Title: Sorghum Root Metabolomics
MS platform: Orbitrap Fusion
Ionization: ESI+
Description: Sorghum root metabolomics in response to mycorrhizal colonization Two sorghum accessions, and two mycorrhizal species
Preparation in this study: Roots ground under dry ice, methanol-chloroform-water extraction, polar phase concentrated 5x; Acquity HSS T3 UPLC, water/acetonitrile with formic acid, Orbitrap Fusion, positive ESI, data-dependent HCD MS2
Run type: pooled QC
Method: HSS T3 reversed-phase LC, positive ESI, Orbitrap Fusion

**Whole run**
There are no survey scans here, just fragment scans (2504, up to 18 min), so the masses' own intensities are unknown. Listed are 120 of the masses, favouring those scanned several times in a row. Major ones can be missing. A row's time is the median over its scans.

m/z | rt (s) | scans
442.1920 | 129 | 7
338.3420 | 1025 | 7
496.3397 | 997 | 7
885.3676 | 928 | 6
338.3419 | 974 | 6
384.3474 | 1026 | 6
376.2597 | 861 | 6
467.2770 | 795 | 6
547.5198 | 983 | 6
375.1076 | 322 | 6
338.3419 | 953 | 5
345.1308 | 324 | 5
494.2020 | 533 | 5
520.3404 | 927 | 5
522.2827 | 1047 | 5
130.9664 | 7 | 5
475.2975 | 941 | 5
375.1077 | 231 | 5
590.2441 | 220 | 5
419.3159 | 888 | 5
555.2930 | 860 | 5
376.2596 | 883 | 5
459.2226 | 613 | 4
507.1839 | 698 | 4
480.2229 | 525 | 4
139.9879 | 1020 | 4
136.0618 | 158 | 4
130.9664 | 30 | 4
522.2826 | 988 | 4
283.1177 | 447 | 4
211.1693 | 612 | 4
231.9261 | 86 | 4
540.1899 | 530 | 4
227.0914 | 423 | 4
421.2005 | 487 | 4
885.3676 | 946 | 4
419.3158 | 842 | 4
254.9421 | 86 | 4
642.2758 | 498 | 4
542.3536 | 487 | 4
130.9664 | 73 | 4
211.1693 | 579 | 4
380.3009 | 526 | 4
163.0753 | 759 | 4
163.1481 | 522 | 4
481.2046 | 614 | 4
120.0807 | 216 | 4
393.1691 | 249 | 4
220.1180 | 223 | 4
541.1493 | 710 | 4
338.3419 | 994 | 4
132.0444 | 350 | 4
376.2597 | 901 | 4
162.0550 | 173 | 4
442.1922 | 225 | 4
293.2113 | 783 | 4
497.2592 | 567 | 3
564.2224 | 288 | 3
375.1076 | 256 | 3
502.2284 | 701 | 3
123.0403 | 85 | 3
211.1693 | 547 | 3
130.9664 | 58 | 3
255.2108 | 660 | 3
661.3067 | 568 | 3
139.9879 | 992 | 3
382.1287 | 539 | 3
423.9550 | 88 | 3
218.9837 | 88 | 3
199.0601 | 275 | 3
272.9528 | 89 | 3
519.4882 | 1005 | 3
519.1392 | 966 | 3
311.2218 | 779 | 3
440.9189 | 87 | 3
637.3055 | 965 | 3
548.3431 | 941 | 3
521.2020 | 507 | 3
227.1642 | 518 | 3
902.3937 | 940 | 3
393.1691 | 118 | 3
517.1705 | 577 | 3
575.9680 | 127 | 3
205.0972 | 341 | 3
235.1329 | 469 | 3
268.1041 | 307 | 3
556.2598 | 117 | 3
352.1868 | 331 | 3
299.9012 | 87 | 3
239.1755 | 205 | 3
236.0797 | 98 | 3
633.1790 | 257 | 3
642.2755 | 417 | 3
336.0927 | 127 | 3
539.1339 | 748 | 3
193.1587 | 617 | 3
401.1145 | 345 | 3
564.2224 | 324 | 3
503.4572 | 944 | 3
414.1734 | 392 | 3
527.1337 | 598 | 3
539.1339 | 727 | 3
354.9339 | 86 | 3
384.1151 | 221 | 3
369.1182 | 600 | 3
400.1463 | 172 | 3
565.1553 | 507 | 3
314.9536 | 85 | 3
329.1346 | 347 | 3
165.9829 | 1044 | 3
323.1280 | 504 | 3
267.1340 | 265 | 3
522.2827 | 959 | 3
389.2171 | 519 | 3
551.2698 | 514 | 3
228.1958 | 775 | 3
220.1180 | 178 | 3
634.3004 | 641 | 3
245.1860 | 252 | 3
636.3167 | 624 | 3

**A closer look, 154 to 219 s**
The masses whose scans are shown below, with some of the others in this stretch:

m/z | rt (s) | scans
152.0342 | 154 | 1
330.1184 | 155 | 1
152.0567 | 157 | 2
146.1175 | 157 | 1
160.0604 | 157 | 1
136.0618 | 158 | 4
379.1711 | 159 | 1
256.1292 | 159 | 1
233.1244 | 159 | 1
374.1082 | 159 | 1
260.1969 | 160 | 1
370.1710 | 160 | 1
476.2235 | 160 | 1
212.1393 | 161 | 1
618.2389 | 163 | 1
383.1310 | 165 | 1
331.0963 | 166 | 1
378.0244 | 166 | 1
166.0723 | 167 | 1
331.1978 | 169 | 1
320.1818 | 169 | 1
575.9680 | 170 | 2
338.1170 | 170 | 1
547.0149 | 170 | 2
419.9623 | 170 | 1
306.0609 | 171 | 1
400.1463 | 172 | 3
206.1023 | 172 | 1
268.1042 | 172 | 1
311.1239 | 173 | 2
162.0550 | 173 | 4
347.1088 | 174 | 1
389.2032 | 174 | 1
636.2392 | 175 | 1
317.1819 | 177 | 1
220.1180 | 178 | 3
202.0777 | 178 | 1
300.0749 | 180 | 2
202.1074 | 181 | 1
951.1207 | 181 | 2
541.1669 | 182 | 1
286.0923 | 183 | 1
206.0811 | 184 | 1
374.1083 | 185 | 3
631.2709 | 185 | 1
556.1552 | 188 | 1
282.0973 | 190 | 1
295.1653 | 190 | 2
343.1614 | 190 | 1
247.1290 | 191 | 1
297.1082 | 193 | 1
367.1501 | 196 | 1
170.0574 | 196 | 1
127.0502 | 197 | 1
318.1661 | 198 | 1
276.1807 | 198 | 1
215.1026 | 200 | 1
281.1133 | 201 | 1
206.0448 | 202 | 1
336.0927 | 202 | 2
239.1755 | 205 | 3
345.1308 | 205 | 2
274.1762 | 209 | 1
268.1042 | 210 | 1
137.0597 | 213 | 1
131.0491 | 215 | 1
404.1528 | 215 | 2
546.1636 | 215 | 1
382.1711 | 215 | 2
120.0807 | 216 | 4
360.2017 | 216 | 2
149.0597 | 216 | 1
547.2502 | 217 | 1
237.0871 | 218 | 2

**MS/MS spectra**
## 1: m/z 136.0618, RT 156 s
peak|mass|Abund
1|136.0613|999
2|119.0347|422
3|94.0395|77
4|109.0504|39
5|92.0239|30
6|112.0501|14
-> Ion C5H6N5+; neutral C5H5N5, RDBE 6; structure open.
Peaks:
  136.0613 C5H6N5+ (precursor)
  119.0347 C5H3N4+ (NH3 lost)
  109.0504 C4H5N4+ (HCN lost)
  94.0395 C4H4N3+ (CH2N2 lost)
  92.0239 C4H2N3+ (CH4N2 lost)

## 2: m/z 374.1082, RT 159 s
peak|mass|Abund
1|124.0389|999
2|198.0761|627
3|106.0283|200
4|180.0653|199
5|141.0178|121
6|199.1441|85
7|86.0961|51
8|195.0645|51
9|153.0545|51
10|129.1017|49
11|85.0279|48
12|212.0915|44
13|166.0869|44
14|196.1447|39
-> Ion C15H20NO10+, likely [M+H]+ of C15H19NO10; structure open. (p = 0.94).
Candidates for C15H19NO10 [M+H]+, with the chance of each:
  O=C(OCC(O)COC1OC(C(=O)O)C(O)C(O)C1O)c1cccnc1 (in silico): 0.15
  O=C(OCC(CO)OC1OC(C(=O)O)C(O)C(O)C1O)c1cccnc1 (in silico): 0.06
  other: 0.79
Peaks:
  212.0915 C10H14NO4+
  198.0761 C9H12NO4+
  195.0645 C10H11O4+
  180.0653 C9H10NO3+
  153.0545 C8H9O3+
  141.0178 C6H5O4+
  124.0389 C6H6NO2+
  106.0283 C6H4NO+
  86.0961 C5H12N+
  85.0279 C4H5O2+

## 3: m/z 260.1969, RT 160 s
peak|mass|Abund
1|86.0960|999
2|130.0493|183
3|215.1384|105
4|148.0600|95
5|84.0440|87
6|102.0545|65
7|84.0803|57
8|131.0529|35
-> Ion C12H26N3O3+, likely [M+H]+ of C12H25N3O3; structure open. (p = 0.96). Likely class: Carboxylic acids and derivatives.
Candidates for C12H25N3O3 [M+H]+, with the chance of each:
  isoleucyl-lysine, CCC(C)C(N)C(=O)NC(CCCCN)C(=O)O: 0.17
  leucyllysine, CC(C)CC(N)C(=O)NC(CCCCN)C(=O)O: 0.10
  H-Lys-Leu-OH, CC(C)CC(NC(=O)C(N)CCCCN)C(=O)O: 0.04
  Lysyl-Isoleucine, CCC(C)C(NC(=O)C(N)CCCCN)C(=O)O: 0.04
  other: 0.65
Peaks:
  215.1384 C10H19N2O3+ (C2H7N lost)
  130.0493 C5H8NO3+
  102.0545 C4H8NO2+
  86.0960 C5H12N+
  84.0803 C5H10N+
  84.0440 C4H6NO+

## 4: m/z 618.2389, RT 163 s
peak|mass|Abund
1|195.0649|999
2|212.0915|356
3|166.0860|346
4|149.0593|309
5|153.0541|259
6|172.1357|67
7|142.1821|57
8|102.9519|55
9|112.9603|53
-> Ion formula probably C27H40NO15+. (p = 0.51).
Peaks:
  212.0915 C10H14NO4+
  195.0649 C10H11O4+
  166.0860 C9H12NO2+
  153.0541 C8H9O3+
  149.0593 C9H9O2+

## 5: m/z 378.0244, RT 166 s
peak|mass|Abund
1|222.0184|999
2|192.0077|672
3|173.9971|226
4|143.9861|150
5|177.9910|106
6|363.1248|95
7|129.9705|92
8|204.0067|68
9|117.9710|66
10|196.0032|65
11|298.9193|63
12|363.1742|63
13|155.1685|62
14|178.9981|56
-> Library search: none. Ranked ion formulas (unconfirmed): C11H12N3O10S+ 0.10.

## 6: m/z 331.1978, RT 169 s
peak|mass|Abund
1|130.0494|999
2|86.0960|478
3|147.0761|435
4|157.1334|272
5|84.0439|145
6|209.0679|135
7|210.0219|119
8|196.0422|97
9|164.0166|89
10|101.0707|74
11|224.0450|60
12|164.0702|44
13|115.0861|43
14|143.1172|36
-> Ion C14H27N4O5+, likely [M+H]+ of C14H26N4O5; structure open. (p = 0.95). Likely class: Polypeptides.
Candidates for C14H26N4O5 [M+H]+, with the chance of each:
  Ala-Leu-Gln, CC(C)CC(NC(=O)C(C)N)C(=O)NC(CCC(N)=O)C(=O)O: 0.25
  Ala-Ile-Gln, CCC(C)C(NC(=O)C(C)N)C(=O)NC(CCC(N)=O)C(=O)O: 0.11
  other: 0.64
Peaks:
  164.0702 C9H10NO2+
  157.1334 C8H17N2O+
  147.0761 C5H11N2O3+
  130.0494 C5H8NO3+
  115.0861 C5H11N2O+
  101.0707 C4H9N2O+
  86.0960 C5H12N+
  84.0439 C4H6NO+

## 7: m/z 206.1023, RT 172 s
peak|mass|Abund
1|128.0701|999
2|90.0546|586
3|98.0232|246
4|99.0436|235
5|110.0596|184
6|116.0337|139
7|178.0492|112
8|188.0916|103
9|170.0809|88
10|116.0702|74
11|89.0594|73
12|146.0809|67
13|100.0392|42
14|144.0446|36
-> Ion C8H16NO5+, likely [M+H]+ of C8H15NO5; structure open. (p = 0.99).
Candidates for C8H15NO5 [M+H]+, with the chance of each:
  3-[(2,3-dihydroxy-3-methylbutanoyl)amino]propanoic acid, CC(C)(O)C(O)C(=O)NCCC(=O)O: 0.39
  3-[(2,4-dihydroxy-3-methylbutanoyl)amino]propanoic acid, CC(CO)C(O)C(=O)NCCC(=O)O: 0.09
  other: 0.52
Peaks:
  188.0916 C8H14NO4+ (H2O lost)
  170.0809 C8H12NO3+ (2 H2O lost)
  146.0809 C6H12NO3+ (C2H4O2 lost)
  128.0701 C6H10NO2+ (C2H6O3 lost)
  116.0702 C5H10NO2+ (C3H6O3 lost)
  116.0337 C4H6NO3+ (C4H10O2 lost)
  110.0596 C6H8NO+
  100.0392 C4H6NO2+
  99.0436 C5H7O2+
  98.0232 C4H4NO2+
  90.0546 C3H8NO2+
  89.0594 C4H9O2+

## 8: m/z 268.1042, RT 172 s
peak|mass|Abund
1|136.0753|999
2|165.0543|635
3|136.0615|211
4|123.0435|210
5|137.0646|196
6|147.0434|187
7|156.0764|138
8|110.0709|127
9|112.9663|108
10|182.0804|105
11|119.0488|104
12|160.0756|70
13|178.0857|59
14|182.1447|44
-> Composition C10H14N5O4+; not identified further. (p = 0.94). Likely class: Purine nucleosides.
Peaks:
  156.0764 C6H10N3O2+
  136.0753 C8H10NO+
  136.0615 C5H6N5+
  123.0435 C7H7O2+
  110.0709 C5H8N3+

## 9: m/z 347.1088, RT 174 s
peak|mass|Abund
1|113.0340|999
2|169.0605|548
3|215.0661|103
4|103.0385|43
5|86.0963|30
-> Ion C13H19N2O9+, likely [M+H]+ of C13H18N2O9; structure open. (p = 0.95). Likely class: Pyrimidine nucleosides.
Peaks:
  215.0661 C8H11N2O5+
  169.0605 C7H9N2O3+
  113.0340 C4H5N2O2+
  103.0385 C4H7O3+

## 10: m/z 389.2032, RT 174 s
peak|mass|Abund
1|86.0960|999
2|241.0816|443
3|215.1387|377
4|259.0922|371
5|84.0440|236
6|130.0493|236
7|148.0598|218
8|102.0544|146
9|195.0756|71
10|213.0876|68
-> Ion C16H29N4O7+, likely [M+H]+ of C16H28N4O7; structure open. (p = 0.94).
Peaks:
  259.0922 C10H15N2O6+
  241.0816 C10H13N2O5+
  215.1387 C10H19N2O3+
  195.0756 C9H11N2O3+
  148.0598 C5H10NO4+
  130.0493 C5H8NO3+
  102.0544 C4H8NO2+
  86.0960 C5H12N+
  84.0440 C4H6NO+

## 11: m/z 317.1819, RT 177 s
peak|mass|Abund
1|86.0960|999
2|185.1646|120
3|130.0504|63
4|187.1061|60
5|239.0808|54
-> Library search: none. Ranked ion formulas (unconfirmed): C13H25N4O5+ 0.09. Low-mass fragments fit 86.0960 C5H12N+. Commonly read as 86.0960 (leucine or isoleucine immonium), though other structures fit.

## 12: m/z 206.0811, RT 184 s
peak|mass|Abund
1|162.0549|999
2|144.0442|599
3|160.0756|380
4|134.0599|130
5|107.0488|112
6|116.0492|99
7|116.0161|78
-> Ion C11H12NO3+, likely [M+H]+ of C11H11NO3; structure open. (p = 0.91).
Peaks:
  162.0549 C9H8NO2+ (C2H4O lost)
  160.0756 C10H10NO+ (CH2O2 lost)
  144.0442 C9H6NO+ (C2H6O2 lost)
  134.0599 C8H8NO+ (C3H4O2 lost)
  116.0492 C8H6N+ (C3H6O3 lost)
  107.0488 C7H7O+ (C4H5NO2 lost)

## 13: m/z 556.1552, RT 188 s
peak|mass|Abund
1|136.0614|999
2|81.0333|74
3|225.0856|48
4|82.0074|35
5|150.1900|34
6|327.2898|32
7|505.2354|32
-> Ion C20H27N7O10P+, likely [M+H]+ of C20H26N7O10P; structure open. (p = 0.95).
Candidates for C20H26N7O10P [M+H]+, with the chance of each:
  Cc1cn(C2CC(OP(=O)(O)OCC3OC(n4cnc5c(N)ncnc54)CC3O)C(CO)O2)c(=O)[nH]c1=O: 0.47
  Cc1cn(C2CC(O)C(COP(=O)(O)OC3CC(n4cnc5c(N)ncnc54)OC3CO)O2)c(=O)[nH]c1=O: 0.10
  Cc1cn(C2CC(OP(=O)(O)OC3CC(n4cnc5c(N)ncnc54)OC3CO)C(CO)O2)c(=O)[nH]c1=O (in silico): 0.03
  other: 0.40
Peaks:
  136.0614 C5H6N5+
  81.0333 C5H5O+

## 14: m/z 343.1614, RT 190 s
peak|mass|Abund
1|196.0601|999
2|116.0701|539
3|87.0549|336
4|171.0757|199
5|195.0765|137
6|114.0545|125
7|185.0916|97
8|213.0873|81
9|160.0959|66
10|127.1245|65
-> Ion C14H23N4O6+, likely [M+H]+ of C14H22N4O6; structure open. (p = 0.99).
Candidates for C14H22N4O6 [M+H]+, with the chance of each:
  CC(=O)NC(C)C(=O)NC(CC(N)=O)C(=O)N1CCCC1C(=O)O (in silico): 0.20
  other: 0.80
Peaks:
  213.0873 C9H13N2O4+
  196.0601 C9H10NO4+
  195.0765 C9H11N2O3+
  185.0916 C8H13N2O3+
  171.0757 C7H11N2O3+
  160.0959 C7H14NO3+
  116.0701 C5H10NO2+
  114.0545 C5H8NO2+
  87.0549 C3H7N2O+

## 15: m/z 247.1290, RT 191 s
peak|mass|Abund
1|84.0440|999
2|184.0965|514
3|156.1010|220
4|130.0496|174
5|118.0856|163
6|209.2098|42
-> Tentatively gamma-glutamylvaline, CC(C)C(NC(=O)CCC(N)C(=O)O)C(=O)O (C10H18N2O5, [M+H]+). (p = 0.69). Likely class: Carboxylic acids and derivatives.
Candidates for C10H18N2O5 [M+H]+, with the chance of each:
  gamma-glutamylvaline, CC(C)C(NC(=O)CCC(N)C(=O)O)C(=O)O: 0.69
  2-amino-5-[[(1S)-1-carboxybutyl]amino]-5-oxopentanoic acid, CCCC(NC(=O)CCC(N)C(=O)O)C(=O)O: 0.08
  other: 0.23
Peaks:
  184.0965 C9H14NO3+ (CH5NO2 lost)
  156.1010 C8H14NO2+ (C2H5NO3 lost)
  130.0496 C5H8NO3+
  118.0856 C5H12NO2+
  84.0440 C4H6NO+

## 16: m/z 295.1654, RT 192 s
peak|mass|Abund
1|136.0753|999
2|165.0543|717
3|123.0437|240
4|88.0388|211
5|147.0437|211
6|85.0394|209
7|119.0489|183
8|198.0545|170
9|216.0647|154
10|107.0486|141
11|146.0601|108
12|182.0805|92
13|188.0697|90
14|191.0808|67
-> Ion C15H23N2O4+, likely [M+H]+ of C15H22N2O4; structure open. (p = 0.70). Likely class: Carboxylic acids and derivatives.
Candidates for C15H22N2O4 [M+H]+, with the chance of each:
  H-Leu-Tyr-OH, CC(C)CC(N)C(=O)NC(Cc1ccc(O)cc1)C(=O)O: 0.19
  Ile-Tyr, CCC(C)C(N)C(=O)NC(Cc1ccc(O)cc1)C(=O)O: 0.10
  3-(4-hydroxyphenyl)-2-(pentylcarbamoylamino)propanoic acid, CCCCCNC(=O)NC(Cc1ccc(O)cc1)C(=O)O: 0.04
  H-Tyr-Leu-OH, CC(C)CC(NC(=O)C(N)Cc1ccc(O)cc1)C(=O)O: 0.03
  other: 0.64
Peaks:
  191.0808 C10H11N2O2+
  182.0805 C9H12NO3+
  165.0543 C9H9O3+
  147.0437 C9H7O2+
  146.0601 C9H8NO+
  136.0753 C8H10NO+
  123.0437 C7H7O2+
  119.0489 C8H7O+
  107.0486 C7H7O+
  88.0388 C3H6NO2+
  85.0394 C3H5N2O+

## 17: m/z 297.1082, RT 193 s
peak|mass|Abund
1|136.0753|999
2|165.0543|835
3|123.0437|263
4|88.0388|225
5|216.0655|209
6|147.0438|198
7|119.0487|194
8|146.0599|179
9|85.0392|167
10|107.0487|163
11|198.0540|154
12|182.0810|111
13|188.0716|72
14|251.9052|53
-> Likely Aspartyltyrosine, NC(CC(=O)O)C(=O)NC(Cc1ccc(O)cc1)C(=O)O or a close isomer (C13H16N2O6, [M+H]+). (p = 0.70).
Peaks:
  216.0655 C12H10NO3+
  198.0540 C12H8NO2+
  182.0810 C9H12NO3+
  165.0543 C9H9O3+
  147.0438 C9H7O2+
  146.0599 C9H8NO+
  136.0753 C8H10NO+
  123.0437 C7H7O2+
  119.0487 C8H7O+
  107.0487 C7H7O+
  88.0388 C3H6NO2+
  85.0392 C3H5N2O+

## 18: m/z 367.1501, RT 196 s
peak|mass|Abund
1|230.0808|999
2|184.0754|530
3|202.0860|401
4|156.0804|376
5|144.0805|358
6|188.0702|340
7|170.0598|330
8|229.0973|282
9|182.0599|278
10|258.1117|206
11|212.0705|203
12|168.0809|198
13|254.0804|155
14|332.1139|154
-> C17H23N2O7+ fits the precursor's mass; [M+H]+ of C17H22N2O7. Structure not assigned.
Peaks:
  258.1117 C15H16NO3+
  254.0804 C15H12NO3+
  230.0808 C13H12NO3+
  229.0973 C13H13N2O2+
  202.0860 C12H12NO2+
  188.0702 C11H10NO2+
  184.0754 C12H10NO+
  182.0599 C12H8NO+
  170.0598 C11H8NO+
  168.0809 C12H10N+
  156.0804 C11H10N+
  144.0805 C10H10N+

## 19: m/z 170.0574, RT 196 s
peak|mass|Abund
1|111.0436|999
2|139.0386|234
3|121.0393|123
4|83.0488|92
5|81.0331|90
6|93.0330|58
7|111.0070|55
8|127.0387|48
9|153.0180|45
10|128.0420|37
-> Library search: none. Ranked ion formulas (unconfirmed): C4H13NO4P+ 0.10. Low-mass fragments fit 139.0386 C7H7O3+, 111.0436 C6H7O2+, 111.0070 C5H3O3+, 93.0330 C6H5O+, 81.0331 C5H5O+.

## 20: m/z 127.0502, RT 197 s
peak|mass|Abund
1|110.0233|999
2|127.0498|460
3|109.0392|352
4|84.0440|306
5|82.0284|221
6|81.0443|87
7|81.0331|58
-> [M+H]+ of C5H6N2O2, probably Thymine, Cc1cnc(O)nc1O. (p = 0.75). Likely class: Diazines.
Candidates for C5H6N2O2 [M+H]+, with the chance of each:
  Thymine, Cc1cnc(O)nc1O: 0.75
  other: 0.25
Peaks:
  127.0498 C5H7N2O2+ (precursor)
  110.0233 C5H4NO2+ (NH3 lost)
  109.0392 C5H5N2O+ (H2O lost)
  84.0440 C4H6NO+ (HNCO lost)
  82.0284 C4H4NO+ (CH3NO lost)
  81.0443 C4H5N2+ (CH2O2 lost)

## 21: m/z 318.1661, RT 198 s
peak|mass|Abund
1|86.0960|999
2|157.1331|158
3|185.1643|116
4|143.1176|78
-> Ion C13H24N3O6+, likely [M+H]+ of C13H23N3O6; structure open. (p = 0.94). Likely class: Polypeptides.
Peaks:
  185.1643 C10H21N2O+
  157.1331 C8H17N2O+
  143.1176 C7H15N2O+
  86.0960 C5H12N+

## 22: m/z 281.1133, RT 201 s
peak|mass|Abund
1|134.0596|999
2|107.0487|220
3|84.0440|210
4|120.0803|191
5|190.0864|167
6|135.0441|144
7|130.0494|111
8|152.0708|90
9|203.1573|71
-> Ion C13H17N2O5+, likely [M+H]+ of C13H16N2O5; structure open. (p = 0.98). Likely class: Carboxylic acids and derivatives.
Candidates for C13H16N2O5 [M+H]+, with the chance of each:
  NC(CCC(=O)NCc1ccc(C(=O)O)cc1)C(=O)O: 0.20
  NC(CCC(=O)NCC(=O)c1ccc(O)cc1)C(=O)O (in silico): 0.13
  2-[[4-(aminomethyl)benzoyl]amino]pentanedioic acid, NCc1ccc(C(=O)NC(CCC(=O)O)C(=O)O)cc1: 0.04
  other: 0.63
Peaks:
  190.0864 C11H12NO2+ (C2H5NO3 lost)
  152.0708 C8H10NO2+
  135.0441 C8H7O2+
  134.0596 C8H8NO+
  130.0494 C5H8NO3+
  120.0803 C8H10N+
  107.0487 C7H7O+
  84.0440 C4H6NO+

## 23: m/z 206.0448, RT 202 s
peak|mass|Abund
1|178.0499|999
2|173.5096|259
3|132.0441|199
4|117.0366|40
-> Tentatively xanthurenic acid, O=C(O)c1cc(O)c2cccc(O)c2n1 or a related isomer (C10H7NO4, [M+H]+). (p = 0.67).
Candidates for C10H7NO4 [M+H]+, with the chance of each:
  xanthurenic acid, O=C(O)c1cc(O)c2cccc(O)c2n1: 0.30
  other: 0.70
Peaks:
  178.0499 C9H8NO3+ (CO lost)
  132.0441 C8H6NO+ (C2H2O3 lost)

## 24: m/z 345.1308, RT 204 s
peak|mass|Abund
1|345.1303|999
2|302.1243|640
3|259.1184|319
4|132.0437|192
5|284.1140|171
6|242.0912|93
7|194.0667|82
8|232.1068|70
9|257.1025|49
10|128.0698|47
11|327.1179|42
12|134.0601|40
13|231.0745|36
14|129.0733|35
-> Likely calcium adduct ion: CaC11H26N2O6Na+. (p = 0.56)

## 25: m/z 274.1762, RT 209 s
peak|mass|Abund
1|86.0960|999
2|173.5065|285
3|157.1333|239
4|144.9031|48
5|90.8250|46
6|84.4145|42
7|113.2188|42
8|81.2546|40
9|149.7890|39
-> Ion C12H24N3O4+, likely [M+H]+ of C12H23N3O4; structure open. (p = 0.89).
Candidates for C12H23N3O4 [M+H]+, with the chance of each:
  Ala-Leu-Ala, CC(C)CC(NC(=O)C(C)N)C(=O)NC(C)C(=O)O: 0.40
  Leu-Ala-Ala, CC(C)CC(N)C(=O)NC(C)C(=O)NC(C)C(=O)O: 0.13
  Ala-Ile-Ala, CCC(C)C(NC(=O)C(C)N)C(=O)NC(C)C(=O)O: 0.08
  Ile-Ala-Ala, CCC(C)C(N)C(=O)NC(C)C(=O)NC(C)C(=O)O: 0.04
  other: 0.35
Peaks:
  157.1333 C8H17N2O+
  86.0960 C5H12N+

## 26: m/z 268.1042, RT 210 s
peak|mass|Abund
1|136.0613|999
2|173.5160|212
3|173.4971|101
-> Composition C10H14N5O4+; not identified further. This scan alone may not settle the call. (p = 0.93).
Candidates for C10H13N5O4 [M+H]+, with the chance of each:
  Adenosine, Nc1ncnc2c1ncn2C1OC(CO)C(O)C1O: 0.22
  2-(hydroxymethyl)-5-(2-imino-1H-purin-9-yl)oxolane-3,4-diol, N=c1nc2c(c[nH]1)ncn2C1OC(CO)C(O)C1O: 0.05
  2-(6-aminopurin-9-yl)oxane-3,4,5-triol, Nc1ncnc2c1ncn2C1OCC(O)C(O)C1O: 0.04
  other: 0.69
Peaks:
  136.0613 C5H6N5+

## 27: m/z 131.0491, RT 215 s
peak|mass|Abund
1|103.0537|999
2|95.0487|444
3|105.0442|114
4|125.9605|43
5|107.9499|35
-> Composition C9H7O+; not identified further. (p = 1.00).
Peaks:
  103.0537 C8H7+ (CO lost)

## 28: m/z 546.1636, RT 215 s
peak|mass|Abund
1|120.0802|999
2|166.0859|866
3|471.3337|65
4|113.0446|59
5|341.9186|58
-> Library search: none. Ranked ion formulas (unconfirmed): C23H32NO12S+ 0.13; C30H25N3NaO6+ 0.09. Low-mass fragments fit 166.0859 C9H12NO2+, 120.0802 C8H10N+. Commonly read as 120.0802 (phenylalanine immonium), though other structures fit.

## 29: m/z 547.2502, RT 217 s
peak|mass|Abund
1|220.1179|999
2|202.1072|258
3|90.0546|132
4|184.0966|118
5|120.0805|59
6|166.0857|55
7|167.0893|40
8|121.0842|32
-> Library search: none. No formula scored well. Low-mass fragments fit 166.0857 C9H12NO2+, 120.0805 C8H10N+, 90.0546 C3H8NO2+.

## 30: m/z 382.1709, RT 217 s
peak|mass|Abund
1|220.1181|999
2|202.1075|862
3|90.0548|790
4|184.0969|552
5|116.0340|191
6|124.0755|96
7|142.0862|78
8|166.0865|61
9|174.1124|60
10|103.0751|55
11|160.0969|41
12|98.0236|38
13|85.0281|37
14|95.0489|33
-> Tentatively CC(C)(COC1OC(CO)C(O)C(O)C1O)C(O)C(=O)NCCC(=O)O or a related isomer (C15H27NO10, [M+H]+). (p = 0.68). Likely class: Fatty Acyls.
Candidates for C15H27NO10 [M+H]+, with the chance of each:
  CC(C)(COC1OC(CO)C(O)C(O)C1O)C(O)C(=O)NCCC(=O)O: 0.23
  other: 0.77
Peaks:
  220.1181 C9H18NO5+
  202.1075 C9H16NO4+
  184.0969 C9H14NO3+
  174.1124 C8H16NO3+
  166.0865 C9H12NO2+
  160.0969 C7H14NO3+
  142.0862 C7H12NO2+
  124.0755 C7H10NO+
  116.0340 C4H6NO3+
  103.0751 C5H11O2+
  90.0548 C3H8NO2+

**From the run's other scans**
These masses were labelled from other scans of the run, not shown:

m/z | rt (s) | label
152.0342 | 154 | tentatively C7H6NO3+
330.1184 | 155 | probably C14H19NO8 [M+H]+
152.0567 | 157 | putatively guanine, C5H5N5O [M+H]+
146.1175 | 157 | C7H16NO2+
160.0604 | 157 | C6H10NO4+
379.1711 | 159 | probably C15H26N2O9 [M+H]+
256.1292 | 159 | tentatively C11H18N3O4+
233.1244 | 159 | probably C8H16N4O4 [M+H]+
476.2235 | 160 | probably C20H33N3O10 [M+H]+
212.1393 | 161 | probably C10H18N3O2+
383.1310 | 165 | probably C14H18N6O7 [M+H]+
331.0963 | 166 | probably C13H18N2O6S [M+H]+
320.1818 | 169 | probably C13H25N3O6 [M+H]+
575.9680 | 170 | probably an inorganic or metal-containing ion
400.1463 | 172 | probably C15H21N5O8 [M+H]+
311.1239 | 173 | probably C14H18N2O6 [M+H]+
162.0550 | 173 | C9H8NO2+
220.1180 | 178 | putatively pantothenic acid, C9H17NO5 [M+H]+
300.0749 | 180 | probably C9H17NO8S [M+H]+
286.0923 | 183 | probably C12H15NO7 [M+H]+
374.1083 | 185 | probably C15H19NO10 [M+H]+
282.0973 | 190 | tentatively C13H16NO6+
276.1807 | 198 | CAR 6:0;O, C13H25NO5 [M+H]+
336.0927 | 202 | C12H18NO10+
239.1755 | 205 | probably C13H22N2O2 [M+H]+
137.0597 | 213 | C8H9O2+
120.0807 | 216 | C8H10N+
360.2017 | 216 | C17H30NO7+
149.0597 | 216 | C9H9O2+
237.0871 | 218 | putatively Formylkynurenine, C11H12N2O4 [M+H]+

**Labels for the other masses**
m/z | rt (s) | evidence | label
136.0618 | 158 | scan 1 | C5H6N5+
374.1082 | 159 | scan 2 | probably C15H19NO10 [M+H]+
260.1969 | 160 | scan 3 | probably C12H25N3O3 [M+H]+
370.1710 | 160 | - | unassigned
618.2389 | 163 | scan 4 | tentatively C27H40NO15+
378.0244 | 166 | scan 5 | unassigned
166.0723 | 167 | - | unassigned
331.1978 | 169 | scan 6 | probably C14H26N4O5 [M+H]+
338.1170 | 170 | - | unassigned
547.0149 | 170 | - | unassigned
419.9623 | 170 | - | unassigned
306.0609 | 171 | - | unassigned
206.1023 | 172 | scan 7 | probably C8H15NO5 [M+H]+
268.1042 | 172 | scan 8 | C10H14N5O4+
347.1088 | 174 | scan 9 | probably C13H18N2O9 [M+H]+
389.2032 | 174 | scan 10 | probably C16H28N4O7 [M+H]+
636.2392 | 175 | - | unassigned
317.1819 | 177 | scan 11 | unassigned
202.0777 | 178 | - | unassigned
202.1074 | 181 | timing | probably [M+H-H2O]+ of the molecule that gives 220.1180 (putatively pantothenic acid)
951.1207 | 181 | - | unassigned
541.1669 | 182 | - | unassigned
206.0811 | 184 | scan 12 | probably C11H11NO3 [M+H]+
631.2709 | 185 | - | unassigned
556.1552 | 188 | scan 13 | probably C20H26N7O10P [M+H]+
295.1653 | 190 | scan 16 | probably C15H22N2O4 [M+H]+
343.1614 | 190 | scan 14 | probably C14H22N4O6 [M+H]+
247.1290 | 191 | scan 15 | tentatively gamma-glutamylvaline, C10H18N2O5 [M+H]+
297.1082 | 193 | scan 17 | likely Aspartyltyrosine or an isomer, C13H16N2O6 [M+H]+
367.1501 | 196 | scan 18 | probably C17H22N2O7 [M+H]+
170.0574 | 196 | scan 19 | unassigned
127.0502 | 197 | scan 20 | likely Thymine, C5H6N2O2 [M+H]+
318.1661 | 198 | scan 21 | probably C13H23N3O6 [M+H]+
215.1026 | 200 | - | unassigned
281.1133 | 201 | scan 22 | probably C13H16N2O5 [M+H]+
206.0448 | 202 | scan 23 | tentatively xanthurenic acid or an isomer, C10H7NO4 [M+H]+
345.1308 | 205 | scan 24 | probably a calcium adduct ion
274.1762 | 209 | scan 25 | probably C12H23N3O4 [M+H]+
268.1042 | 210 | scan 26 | probably C10H14N5O4+
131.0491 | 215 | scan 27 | C9H7O+
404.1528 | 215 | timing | probably [M+Na]+ of the molecule that gives 382.1711 (C15H27NO10)
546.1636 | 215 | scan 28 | unassigned
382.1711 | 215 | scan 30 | tentatively CC(C)(COC1OC(CO)C(O)C(O)C1O)C(O)C(=O)NCCC(=O)O or an isomer, C15H27NO10 [M+H]+
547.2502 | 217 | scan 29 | unassigned

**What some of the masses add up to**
- At 178 s, 2 masses probably come from one molecule, putatively pantothenic acid (C9H17NO5): 220.1180 [M+H]+ and 202.1074 [M+H-H2O]+.
- At 215 s, 2 masses probably come from one molecule, tentatively CC(C)(COC1OC(CO)C(O)C(O)C1O)C(O)C(=O)NCCC(=O)O or an isomer (C15H27NO10): 382.1711 [M+H]+ and 404.1528 [M+Na]+.